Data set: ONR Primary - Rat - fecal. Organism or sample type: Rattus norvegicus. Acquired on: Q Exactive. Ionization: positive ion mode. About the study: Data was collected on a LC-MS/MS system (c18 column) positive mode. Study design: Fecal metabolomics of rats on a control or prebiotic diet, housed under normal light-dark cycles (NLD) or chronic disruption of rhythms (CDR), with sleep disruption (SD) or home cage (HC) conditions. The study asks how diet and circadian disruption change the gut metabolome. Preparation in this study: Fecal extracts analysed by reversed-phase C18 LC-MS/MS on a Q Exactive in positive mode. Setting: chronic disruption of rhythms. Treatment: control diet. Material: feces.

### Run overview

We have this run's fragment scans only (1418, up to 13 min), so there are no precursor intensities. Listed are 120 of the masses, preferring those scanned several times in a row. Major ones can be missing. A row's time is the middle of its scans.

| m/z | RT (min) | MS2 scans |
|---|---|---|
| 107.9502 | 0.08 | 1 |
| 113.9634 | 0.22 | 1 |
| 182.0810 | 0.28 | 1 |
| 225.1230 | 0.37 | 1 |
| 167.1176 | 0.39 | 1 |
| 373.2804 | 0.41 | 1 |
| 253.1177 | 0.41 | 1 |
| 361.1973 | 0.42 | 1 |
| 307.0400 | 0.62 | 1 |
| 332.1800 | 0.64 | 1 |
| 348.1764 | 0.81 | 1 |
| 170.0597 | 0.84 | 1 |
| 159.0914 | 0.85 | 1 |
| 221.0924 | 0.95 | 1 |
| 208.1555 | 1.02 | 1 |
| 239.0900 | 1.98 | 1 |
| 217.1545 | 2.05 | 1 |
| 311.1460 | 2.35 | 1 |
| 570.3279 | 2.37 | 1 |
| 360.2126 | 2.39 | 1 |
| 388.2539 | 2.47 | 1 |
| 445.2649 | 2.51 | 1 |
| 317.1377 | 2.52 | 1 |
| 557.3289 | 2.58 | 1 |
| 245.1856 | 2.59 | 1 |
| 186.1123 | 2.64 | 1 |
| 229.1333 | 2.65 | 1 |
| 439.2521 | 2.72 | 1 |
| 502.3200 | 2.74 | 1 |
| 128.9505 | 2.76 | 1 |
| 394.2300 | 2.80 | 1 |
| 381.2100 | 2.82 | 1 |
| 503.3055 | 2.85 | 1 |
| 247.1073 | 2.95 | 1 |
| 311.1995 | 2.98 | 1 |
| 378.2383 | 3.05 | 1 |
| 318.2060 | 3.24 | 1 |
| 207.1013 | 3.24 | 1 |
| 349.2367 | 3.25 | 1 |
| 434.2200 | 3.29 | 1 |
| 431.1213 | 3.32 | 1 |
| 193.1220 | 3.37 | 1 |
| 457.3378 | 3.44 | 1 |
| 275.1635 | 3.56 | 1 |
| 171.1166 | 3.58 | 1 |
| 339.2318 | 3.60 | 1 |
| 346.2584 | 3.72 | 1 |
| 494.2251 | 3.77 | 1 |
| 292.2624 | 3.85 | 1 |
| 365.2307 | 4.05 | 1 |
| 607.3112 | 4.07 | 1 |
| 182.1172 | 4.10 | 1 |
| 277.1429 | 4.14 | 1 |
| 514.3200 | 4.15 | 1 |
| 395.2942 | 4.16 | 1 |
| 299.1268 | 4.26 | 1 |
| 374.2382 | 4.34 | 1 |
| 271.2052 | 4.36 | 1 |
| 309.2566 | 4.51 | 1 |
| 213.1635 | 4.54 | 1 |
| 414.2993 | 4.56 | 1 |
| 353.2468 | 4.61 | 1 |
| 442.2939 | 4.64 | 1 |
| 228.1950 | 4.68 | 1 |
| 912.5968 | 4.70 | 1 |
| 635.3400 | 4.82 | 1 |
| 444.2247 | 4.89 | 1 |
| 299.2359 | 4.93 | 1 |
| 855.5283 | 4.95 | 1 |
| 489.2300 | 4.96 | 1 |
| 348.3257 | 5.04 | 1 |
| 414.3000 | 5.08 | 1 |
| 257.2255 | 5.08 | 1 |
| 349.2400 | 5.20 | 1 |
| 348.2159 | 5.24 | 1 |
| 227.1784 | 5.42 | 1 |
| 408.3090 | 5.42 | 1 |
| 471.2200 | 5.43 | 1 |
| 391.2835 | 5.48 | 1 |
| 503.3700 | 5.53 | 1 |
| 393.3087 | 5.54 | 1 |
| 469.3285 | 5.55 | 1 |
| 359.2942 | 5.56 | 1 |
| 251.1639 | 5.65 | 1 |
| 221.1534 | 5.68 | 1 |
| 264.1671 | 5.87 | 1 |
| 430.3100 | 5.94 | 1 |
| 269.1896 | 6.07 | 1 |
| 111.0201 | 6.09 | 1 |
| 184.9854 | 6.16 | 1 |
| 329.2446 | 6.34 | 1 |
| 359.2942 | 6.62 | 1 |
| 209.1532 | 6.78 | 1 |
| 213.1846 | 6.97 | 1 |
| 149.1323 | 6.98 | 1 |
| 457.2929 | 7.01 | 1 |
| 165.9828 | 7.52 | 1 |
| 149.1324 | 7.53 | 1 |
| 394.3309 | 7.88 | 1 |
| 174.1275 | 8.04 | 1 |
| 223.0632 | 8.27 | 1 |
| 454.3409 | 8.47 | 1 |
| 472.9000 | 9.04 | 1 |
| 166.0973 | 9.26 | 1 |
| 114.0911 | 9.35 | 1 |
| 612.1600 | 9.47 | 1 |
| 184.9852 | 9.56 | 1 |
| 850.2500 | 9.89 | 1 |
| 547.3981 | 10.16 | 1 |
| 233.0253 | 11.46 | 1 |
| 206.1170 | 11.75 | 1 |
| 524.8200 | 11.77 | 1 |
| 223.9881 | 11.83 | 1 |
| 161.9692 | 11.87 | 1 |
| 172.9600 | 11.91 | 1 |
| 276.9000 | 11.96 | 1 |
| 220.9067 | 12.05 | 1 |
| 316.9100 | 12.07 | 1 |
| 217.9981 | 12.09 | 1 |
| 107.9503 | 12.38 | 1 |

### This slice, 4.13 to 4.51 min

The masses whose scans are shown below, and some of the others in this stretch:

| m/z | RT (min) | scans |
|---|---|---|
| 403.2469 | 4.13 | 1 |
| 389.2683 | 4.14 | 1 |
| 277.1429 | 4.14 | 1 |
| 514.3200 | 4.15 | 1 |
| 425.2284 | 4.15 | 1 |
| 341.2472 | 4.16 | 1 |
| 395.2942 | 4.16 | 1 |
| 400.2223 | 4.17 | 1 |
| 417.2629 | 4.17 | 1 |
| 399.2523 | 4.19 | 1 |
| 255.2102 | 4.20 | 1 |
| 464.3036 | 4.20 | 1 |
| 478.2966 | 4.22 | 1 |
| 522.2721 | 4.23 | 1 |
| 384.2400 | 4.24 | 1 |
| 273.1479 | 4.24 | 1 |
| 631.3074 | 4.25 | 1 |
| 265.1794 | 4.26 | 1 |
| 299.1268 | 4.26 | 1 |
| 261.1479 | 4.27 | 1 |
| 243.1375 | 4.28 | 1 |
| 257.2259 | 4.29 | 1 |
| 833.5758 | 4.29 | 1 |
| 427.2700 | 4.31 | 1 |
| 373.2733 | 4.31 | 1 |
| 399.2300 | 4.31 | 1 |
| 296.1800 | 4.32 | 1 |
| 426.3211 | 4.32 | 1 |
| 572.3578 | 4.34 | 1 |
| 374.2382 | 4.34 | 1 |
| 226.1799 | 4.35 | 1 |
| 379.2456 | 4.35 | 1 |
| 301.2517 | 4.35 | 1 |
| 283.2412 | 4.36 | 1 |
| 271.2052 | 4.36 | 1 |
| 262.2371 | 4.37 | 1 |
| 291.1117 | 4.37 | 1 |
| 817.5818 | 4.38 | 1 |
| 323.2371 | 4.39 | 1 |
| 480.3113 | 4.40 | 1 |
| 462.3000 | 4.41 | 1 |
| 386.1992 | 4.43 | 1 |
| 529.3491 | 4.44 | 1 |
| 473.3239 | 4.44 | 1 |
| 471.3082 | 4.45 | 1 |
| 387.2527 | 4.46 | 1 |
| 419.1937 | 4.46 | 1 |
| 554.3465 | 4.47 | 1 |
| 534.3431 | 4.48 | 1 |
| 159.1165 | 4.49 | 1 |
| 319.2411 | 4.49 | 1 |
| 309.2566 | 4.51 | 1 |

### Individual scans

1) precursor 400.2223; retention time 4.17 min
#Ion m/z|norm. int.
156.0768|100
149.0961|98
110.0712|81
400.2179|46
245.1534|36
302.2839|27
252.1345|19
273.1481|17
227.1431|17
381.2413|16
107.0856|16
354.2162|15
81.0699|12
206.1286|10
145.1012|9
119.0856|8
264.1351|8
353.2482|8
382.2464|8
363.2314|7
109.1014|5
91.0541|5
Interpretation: Likely formula C22H29N3O4 ([M+H]+, ion C22H30N3O4+).
Peak assignments:
  354.2162 C21H28N3O2+ (loss of CH2O2)
  273.1481 C17H21O3+
  264.1351 C13H18N3O3+
  252.1345 C12H18N3O3+
  245.1534 C16H21O2+
  227.1431 C16H19O+
  206.1286 C11H16N3O+
  156.0768 C6H10N3O2+
  149.0961 C10H13O+
  145.1012 C11H13+
  119.0856 C9H11+
  110.0712 C5H8N3+
  109.1014 C8H13+
  107.0856 C8H11+
  91.0541 C7H7+
  81.0699 C6H9+
Possible structures for C22H29N3O4 [M+H]+ (probability):
  0.15 Cc1cc(C)c2c(c1C)OC(C)(CCC(=O)NC(Cc1cnc[nH]1)C(=O)O)CC2 (in silico)
  0.85 something else

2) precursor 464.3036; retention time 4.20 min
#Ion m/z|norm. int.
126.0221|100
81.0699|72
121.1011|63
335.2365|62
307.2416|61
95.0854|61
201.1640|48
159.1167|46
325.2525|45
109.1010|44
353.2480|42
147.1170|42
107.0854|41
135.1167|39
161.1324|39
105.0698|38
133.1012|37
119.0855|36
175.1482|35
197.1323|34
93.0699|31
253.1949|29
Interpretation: Small ions: 161.1324 C12H17+, 159.1167 C12H15+, 147.1170 C11H15+, 135.1167 C10H15+, 133.1012 C10H13+, 121.1011 C9H13+, 119.0855 C9H11+, 109.1010 C8H13+, 107.0854 C8H11+, 105.0698 C8H9+, 95.0854 C7H11+, 93.0699 C7H9+, 81.0699 C6H9+.

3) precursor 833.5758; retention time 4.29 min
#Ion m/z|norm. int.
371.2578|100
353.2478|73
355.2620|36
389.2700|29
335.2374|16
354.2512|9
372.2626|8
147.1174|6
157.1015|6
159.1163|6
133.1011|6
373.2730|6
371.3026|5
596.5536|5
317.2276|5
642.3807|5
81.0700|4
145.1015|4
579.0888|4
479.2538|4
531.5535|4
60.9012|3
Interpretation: Small ions: 159.1163 C12H15+, 157.1015 C12H13+, 147.1174 C11H15+, 133.1011 C10H13+.

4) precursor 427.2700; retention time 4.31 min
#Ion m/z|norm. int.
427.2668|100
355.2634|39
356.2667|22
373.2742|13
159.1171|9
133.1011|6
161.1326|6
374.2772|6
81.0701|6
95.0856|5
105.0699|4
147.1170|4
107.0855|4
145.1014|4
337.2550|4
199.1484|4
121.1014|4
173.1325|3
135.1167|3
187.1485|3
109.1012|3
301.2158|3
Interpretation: Small ions: 173.1325 C13H17+, 161.1326 C12H17+, 159.1171 C12H15+, 147.1170 C11H15+, 145.1014 C11H13+, 135.1167 C10H15+, 133.1011 C10H13+, 121.1014 C9H13+, 109.1012 C8H13+, 107.0855 C8H11+, 105.0699 C8H9+, 95.0856 C7H11+, 81.0701 C6H9+.

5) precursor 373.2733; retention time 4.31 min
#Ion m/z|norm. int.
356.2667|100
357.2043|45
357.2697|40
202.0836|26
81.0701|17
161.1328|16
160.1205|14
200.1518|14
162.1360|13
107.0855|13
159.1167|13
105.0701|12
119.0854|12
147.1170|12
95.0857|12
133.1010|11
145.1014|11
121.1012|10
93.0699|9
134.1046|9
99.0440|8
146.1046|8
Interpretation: Tentative composition C24H37O3+. Possibly formed in the source. Much of the strong signal is not assigned to this ion.

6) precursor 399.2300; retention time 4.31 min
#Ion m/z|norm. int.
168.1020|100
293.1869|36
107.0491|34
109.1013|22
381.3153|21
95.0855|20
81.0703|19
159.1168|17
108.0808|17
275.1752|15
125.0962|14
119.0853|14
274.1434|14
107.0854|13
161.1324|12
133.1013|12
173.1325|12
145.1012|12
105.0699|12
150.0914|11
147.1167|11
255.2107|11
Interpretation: Formula candidates: C20H35N2O4S+ 0.58. If right, neutral C20H34N2O4S, [M+H]+. If C20H35N2O4S+: peaks explained: 293.1869 C16H25N2O3+, 275.1752 C16H23N2O2+, 255.2107 C19H27+, 173.1325 C13H17+, 168.1020 C9H14NO2+, 161.1324 C12H17+, 159.1168 C12H15+, 150.0914 C9H12NO+, 147.1167 C11H15+, 145.1012 C11H13+, 133.1013 C10H13+, 125.0962 C8H13O+, 119.0853 C9H11+, 109.1013 C8H13+, 108.0808 C7H10N+, 107.0854 C8H11+, 107.0491 C7H7O+, 105.0699 C8H9+, 95.0855 C7H11+, 81.0703 C6H9+.

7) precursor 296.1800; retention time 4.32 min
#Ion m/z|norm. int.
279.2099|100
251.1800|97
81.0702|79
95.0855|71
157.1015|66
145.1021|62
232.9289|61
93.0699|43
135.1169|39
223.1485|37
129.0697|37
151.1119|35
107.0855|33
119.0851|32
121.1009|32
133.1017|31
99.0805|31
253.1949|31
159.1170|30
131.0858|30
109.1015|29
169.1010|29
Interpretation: Small ions: 159.1170 C12H15+, 151.1119 C10H15O+, 135.1169 C10H15+, 133.1017 C10H13+, 131.0858 C10H11+, 121.1009 C9H13+, 119.0851 C9H11+, 109.1015 C8H13+, 107.0855 C8H11+, 99.0805 C6H11O+, 95.0855 C7H11+, 93.0699 C7H9+, 81.0702 C6H9+.

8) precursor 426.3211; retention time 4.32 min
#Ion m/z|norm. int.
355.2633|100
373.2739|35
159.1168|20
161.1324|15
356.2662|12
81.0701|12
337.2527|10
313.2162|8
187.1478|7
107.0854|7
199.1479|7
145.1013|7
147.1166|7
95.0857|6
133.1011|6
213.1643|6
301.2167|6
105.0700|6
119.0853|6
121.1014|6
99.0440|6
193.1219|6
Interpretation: [M+NH4]+ of C24H40O5, probably Muricholic acid, CC(CCC(=O)O)C1CCC2C3C(O)C(O)C4CC(O)CCC4(C)C3CCC12C.
Peak assignments:
  373.2739 C24H37O3+ (loss of 2 H2O + NH3)
  355.2633 C24H35O2+
  337.2527 C24H33O+
  313.2162 C21H29O2+
  213.1643 C16H21+
  199.1479 C15H19+
  193.1219 C12H17O2+
  187.1478 C14H19+
  161.1324 C12H17+
  159.1168 C12H15+
  147.1166 C11H15+
  145.1013 C11H13+
  133.1011 C10H13+
  121.1014 C9H13+
  119.0853 C9H11+
  107.0854 C8H11+
  105.0700 C8H9+
  99.0440 C5H7O2+
  95.0857 C7H11+
  81.0701 C6H9+
Possible structures for C24H40O5 [M+NH4]+ (probability):
  0.73 Muricholic acid, CC(CCC(=O)O)C1CCC2C3C(O)C(O)C4CC(O)CCC4(C)C3CCC12C
  0.05 CC(CCC(=O)O)C1CCC2C3C(O)CC4CC(O)CCC4(C)C3C(O)CC12C
  0.22 something else

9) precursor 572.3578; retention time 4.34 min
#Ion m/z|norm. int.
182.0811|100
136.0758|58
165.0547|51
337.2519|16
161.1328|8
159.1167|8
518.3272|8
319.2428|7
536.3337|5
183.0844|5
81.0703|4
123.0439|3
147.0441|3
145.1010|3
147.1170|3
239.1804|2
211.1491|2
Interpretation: Likely formula C33H49NO7 ([M+H]+, ion C33H50NO7+). Class: Steroids and steroid derivatives.
Peak assignments:
  518.3272 C33H44NO4+ (loss of 3 H2O)
  337.2519 C24H33O+
  319.2428 C24H31+
  182.0811 C9H12NO3+
  165.0547 C9H9O3+
  161.1328 C12H17+
  159.1167 C12H15+
  136.0758 C8H10NO+
  81.0703 C6H9+

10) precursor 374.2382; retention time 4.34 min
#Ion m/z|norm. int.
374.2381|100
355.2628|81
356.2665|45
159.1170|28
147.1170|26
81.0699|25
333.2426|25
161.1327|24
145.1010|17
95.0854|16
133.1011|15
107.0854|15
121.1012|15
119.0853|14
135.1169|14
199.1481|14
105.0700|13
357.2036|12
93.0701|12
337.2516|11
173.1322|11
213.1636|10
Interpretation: Small ions: 173.1322 C13H17+, 161.1327 C12H17+, 159.1170 C12H15+, 147.1170 C11H15+, 145.1010 C11H13+, 135.1169 C10H15+, 133.1011 C10H13+, 121.1012 C9H13+, 119.0853 C9H11+, 107.0854 C8H11+, 105.0700 C8H9+, 95.0854 C7H11+, 93.0701 C7H9+, 81.0699 C6H9+.

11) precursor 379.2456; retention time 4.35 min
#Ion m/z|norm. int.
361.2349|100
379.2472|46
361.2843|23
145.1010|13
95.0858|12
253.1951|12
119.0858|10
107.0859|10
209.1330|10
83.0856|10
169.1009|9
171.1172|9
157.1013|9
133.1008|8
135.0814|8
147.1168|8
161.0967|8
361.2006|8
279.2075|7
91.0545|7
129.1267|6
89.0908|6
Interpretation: Tentative composition C20H36NaO5+. This scan alone may not settle the call.
Peak assignments:
  379.2472 C20H36NaO5+ (precursor)
  361.2349 C20H34NaO4+ (loss of H2O)
  253.1951 C19H25+
  171.1172 C13H15+
  169.1009 C13H13+
  161.0967 C11H13O+
  157.1013 C12H13+
  147.1168 C11H15+
  145.1010 C11H13+
  133.1008 C10H13+
  129.1267 C8H17O+
  119.0858 C9H11+
  107.0859 C8H11+
  95.0858 C7H11+
  91.0545 C7H7+
  83.0856 C6H11+

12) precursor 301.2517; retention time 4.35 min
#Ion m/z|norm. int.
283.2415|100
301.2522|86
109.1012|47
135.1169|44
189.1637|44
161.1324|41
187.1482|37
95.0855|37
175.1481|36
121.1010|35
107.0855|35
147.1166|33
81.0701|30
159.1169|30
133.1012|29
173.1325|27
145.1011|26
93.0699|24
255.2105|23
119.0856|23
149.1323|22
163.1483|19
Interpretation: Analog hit: 22R-hydroxycholesterol (LMST01010086) | CC(C)CCC(O)C(C)C1CCC2C3CC=C4CC(O)CCC4(C)C3CCC12C | [M+H-H2O]+ | delta -84.0939 | -C6H12. 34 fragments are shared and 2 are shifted. Ion formula C21H33O+. Treat the relationship as a lead only.
Peak assignments:
  301.2522 C21H33O+ (precursor)
  283.2415 C21H31+ (loss of H2O)
  255.2105 C19H27+ (loss of C2H6O)
  189.1637 C14H21+
  187.1482 C14H19+
  175.1481 C13H19+
  173.1325 C13H17+
  163.1483 C12H19+
  161.1324 C12H17+
  159.1169 C12H15+
  149.1323 C11H17+
  147.1166 C11H15+
  145.1011 C11H13+
  135.1169 C10H15+
  133.1012 C10H13+
  121.1010 C9H13+
  119.0856 C9H11+
  109.1012 C8H13+
  107.0855 C8H11+
  95.0855 C7H11+
  93.0699 C7H9+
  81.0701 C6H9+

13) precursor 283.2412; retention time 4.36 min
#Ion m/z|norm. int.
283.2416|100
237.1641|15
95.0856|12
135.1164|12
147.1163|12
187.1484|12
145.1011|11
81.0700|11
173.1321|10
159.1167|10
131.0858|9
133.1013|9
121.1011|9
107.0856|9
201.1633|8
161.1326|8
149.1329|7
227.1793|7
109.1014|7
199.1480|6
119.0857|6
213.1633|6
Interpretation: The ion is C21H31+.
Peak assignments:
  283.2416 C21H31+ (precursor)
  227.1793 C17H23+ (loss of C4H8)
  213.1633 C16H21+ (loss of C5H10)
  201.1633 C15H21+ (loss of C6H10)
  199.1480 C15H19+ (loss of C6H12)
  187.1484 C14H19+ (loss of C7H12)
  173.1321 C13H17+
  161.1326 C12H17+
  159.1167 C12H15+
  149.1329 C11H17+
  147.1163 C11H15+
  145.1011 C11H13+
  135.1164 C10H15+
  133.1013 C10H13+
  131.0858 C10H11+
  121.1011 C9H13+
  119.0857 C9H11+
  109.1014 C8H13+
  107.0856 C8H11+
  95.0856 C7H11+
  81.0700 C6H9+
Possible structures for C21H34O2 [M+H-2H2O]+ (probability):
  0.16 C=CC1CCC2C3C(O)CC4CC(O)CCC4(C)C3CCC12C
  0.09 C=CC1CCC2C3CCC4CC(O)CCC4(C)C3CC(O)C12C
  0.75 something else

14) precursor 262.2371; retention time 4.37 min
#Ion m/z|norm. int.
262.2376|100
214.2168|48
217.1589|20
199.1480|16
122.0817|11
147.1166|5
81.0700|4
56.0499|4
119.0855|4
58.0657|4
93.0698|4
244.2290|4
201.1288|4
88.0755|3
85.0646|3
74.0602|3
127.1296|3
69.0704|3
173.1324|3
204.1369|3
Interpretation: Likely formula C14H31NO3 ([M+H]+, ion C14H32NO3+).
Peak assignments:
  262.2376 C14H32NO3+ (precursor)
  214.2168 C13H28NO+ (loss of CH4O2)
  122.0817 C4H12NO3+
  119.0855 C9H11+
  93.0698 C7H9+
  88.0755 C4H10NO+
  85.0646 C5H9O+
  81.0700 C6H9+
  74.0602 C3H8NO+
  69.0704 C5H9+
  58.0657 C3H8N+
  56.0499 C3H6N+

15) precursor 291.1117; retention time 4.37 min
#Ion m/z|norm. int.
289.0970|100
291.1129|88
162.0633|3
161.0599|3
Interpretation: Tentative composition C18H15N2O2+. This scan alone may not settle the call.

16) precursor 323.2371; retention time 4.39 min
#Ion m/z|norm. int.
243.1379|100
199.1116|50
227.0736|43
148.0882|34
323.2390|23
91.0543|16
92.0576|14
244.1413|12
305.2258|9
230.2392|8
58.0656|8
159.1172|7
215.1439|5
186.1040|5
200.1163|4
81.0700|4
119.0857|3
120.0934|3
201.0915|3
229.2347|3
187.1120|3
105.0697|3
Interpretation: The ion is C23H31O+. This scan alone may not settle the call.

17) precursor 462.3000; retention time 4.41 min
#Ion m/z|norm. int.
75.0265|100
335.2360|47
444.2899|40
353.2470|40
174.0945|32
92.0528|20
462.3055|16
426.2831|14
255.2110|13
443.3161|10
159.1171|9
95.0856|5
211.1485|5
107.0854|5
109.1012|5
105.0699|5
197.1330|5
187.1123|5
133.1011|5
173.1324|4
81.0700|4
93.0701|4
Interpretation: Neutral losses: H2O to 444.2899. Small ions: 159.1171 C12H15+, 95.0856 C7H11+. Formula candidates: C22H44N3O5S+ 0.09.

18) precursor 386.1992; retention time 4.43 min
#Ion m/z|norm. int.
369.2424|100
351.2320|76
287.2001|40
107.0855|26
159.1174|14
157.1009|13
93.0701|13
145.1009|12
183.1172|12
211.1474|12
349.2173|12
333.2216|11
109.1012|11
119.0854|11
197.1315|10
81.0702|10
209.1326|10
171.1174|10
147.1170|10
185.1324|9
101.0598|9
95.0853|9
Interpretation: Small ions: 171.1174 C13H15+, 159.1174 C12H15+, 157.1009 C12H13+, 147.1170 C11H15+, 145.1009 C11H13+, 119.0854 C9H11+, 109.1012 C8H13+, 107.0855 C8H11+, 101.0598 C5H9O2+, 95.0853 C7H11+, 93.0701 C7H9+, 81.0702 C6H9+.

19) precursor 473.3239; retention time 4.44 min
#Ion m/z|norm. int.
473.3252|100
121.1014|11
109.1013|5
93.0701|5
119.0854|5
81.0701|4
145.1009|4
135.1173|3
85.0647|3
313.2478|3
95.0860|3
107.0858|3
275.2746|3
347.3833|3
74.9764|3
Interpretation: Tentative composition C29H45O5+. This scan alone may not settle the call.
Peak assignments:
  473.3252 C29H45O5+ (precursor)
  145.1009 C11H13+
  135.1173 C10H15+
  121.1014 C9H13+
  119.0854 C9H11+
  109.1013 C8H13+
  107.0858 C8H11+
  95.0860 C7H11+
  93.0701 C7H9+
  85.0647 C5H9O+
  81.0701 C6H9+

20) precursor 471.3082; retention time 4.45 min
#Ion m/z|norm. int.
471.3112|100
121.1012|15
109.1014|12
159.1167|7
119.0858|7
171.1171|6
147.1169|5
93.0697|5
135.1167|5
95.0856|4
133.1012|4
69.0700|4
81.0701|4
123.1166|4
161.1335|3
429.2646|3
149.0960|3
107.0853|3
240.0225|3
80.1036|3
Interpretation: Tentative composition C29H43O5+. This scan alone may not settle the call.
Peak assignments:
  471.3112 C29H43O5+ (precursor)
  429.2646 C26H37O5+ (loss of C3H6)
  171.1171 C13H15+
  159.1167 C12H15+
  149.0960 C10H13O+
  147.1169 C11H15+
  135.1167 C10H15+
  133.1012 C10H13+
  123.1166 C9H15+
  121.1012 C9H13+
  119.0858 C9H11+
  109.1014 C8H13+
  107.0853 C8H11+
  95.0856 C7H11+
  93.0697 C7H9+
  81.0701 C6H9+
  69.0700 C5H9+

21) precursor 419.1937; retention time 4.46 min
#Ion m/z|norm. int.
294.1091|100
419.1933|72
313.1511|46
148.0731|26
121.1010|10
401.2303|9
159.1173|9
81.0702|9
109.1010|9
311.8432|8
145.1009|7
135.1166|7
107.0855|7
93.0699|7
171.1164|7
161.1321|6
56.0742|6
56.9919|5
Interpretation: Likely formula C23H28N2O4 ([M+Na]+, ion C23H28N2NaO4+). This scan alone may not settle the call.
Peak assignments:
  419.1933 C23H28N2NaO4+ (precursor)
  313.1511 C16H22N2NaO3+
  294.1091 C16H17NNaO3+
  171.1164 C13H15+
  161.1321 C12H17+
  159.1173 C12H15+
  148.0731 C7H11NNaO+
  145.1009 C11H13+
  135.1166 C10H15+
  121.1010 C9H13+
  109.1010 C8H13+
  107.0855 C8H11+
  93.0699 C7H9+
  81.0702 C6H9+

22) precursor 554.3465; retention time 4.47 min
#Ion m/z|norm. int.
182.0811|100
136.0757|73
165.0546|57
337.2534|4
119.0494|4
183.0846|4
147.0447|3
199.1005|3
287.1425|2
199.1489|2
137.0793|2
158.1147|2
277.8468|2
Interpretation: The ion is C33H48NO6+.
Peak assignments:
  337.2534 C24H33O+
  182.0811 C9H12NO3+
  165.0546 C9H9O3+
  136.0757 C8H10NO+

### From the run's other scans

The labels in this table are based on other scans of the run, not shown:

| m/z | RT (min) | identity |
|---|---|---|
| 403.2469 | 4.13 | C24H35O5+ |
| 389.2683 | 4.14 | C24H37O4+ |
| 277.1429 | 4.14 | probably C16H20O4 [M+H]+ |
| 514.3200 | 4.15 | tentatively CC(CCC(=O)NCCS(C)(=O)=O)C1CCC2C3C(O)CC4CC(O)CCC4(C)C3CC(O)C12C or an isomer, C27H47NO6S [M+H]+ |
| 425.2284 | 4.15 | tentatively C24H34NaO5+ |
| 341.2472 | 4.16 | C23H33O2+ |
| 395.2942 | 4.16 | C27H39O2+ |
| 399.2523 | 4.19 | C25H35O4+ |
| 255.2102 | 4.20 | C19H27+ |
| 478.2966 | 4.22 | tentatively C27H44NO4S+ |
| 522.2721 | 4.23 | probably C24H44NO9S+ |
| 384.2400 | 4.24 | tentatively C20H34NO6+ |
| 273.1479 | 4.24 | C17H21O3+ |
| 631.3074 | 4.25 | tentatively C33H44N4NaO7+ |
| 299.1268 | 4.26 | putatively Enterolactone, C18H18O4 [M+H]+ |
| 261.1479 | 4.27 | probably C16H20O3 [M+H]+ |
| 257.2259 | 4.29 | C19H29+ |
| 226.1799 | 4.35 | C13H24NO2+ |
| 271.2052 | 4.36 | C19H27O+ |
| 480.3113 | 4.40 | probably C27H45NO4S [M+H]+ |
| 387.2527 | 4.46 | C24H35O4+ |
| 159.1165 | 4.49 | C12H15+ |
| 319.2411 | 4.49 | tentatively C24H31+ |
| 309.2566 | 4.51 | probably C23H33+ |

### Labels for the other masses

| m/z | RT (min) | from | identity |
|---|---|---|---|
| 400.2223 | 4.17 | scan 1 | probably C22H29N3O4 [M+H]+ |
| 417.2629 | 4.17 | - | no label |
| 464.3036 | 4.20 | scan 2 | no label |
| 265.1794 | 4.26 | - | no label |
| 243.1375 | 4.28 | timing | probably [M+H-H2O]+ of the molecule that gives 261.1479 (C16H20O3) |
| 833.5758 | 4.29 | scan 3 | no label |
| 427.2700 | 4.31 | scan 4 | no label |
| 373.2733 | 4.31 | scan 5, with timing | probably [M+H-2H2O]+ of the molecule that gives 426.3211 (likely Muricholic acid) |
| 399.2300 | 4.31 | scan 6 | no label |
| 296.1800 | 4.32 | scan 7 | no label |
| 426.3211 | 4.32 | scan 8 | likely Muricholic acid, C24H40O5 [M+NH4]+ |
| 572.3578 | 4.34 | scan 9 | probably C33H49NO7 [M+H]+ |
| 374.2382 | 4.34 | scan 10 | no label |
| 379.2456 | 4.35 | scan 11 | tentatively C20H36NaO5+ |
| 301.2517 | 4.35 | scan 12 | C21H33O+ |
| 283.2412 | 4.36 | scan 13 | C21H31+ |
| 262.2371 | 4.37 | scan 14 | probably C14H31NO3 [M+H]+ |
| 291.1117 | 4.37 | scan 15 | tentatively C18H15N2O2+ |
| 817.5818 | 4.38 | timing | probably [2M+H]+ of the molecule that gives 426.3211 (likely Muricholic acid) |
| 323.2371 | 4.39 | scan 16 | probably C23H31O+ |
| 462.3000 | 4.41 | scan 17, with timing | probably [M+H-H2O]+ of the molecule that gives 480.3113 (C27H45NO4S) |
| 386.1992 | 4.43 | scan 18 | no label |
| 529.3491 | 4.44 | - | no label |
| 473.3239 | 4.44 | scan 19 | tentatively C29H45O5+ |
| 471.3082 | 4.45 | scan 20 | tentatively C29H43O5+ |
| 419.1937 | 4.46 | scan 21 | probably C23H28N2O4 [M+Na]+ |
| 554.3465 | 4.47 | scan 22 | C33H48NO6+ |
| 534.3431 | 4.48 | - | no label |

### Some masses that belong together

- At 4.27 min, 2 masses probably come from one molecule, C16H20O3: 261.1479 [M+H]+ and 243.1375 [M+H-H2O]+.
- At 4.32 min, 3 masses probably come from one molecule, likely Muricholic acid (C24H40O5): 426.3211 [M+NH4]+, 373.2733 [M+H-2H2O]+ and 817.5818 [2M+H]+.
- At 4.40 min, 2 masses probably come from one molecule, C27H45NO4S: 480.3113 [M+H]+ and 462.3000 [M+H-H2O]+.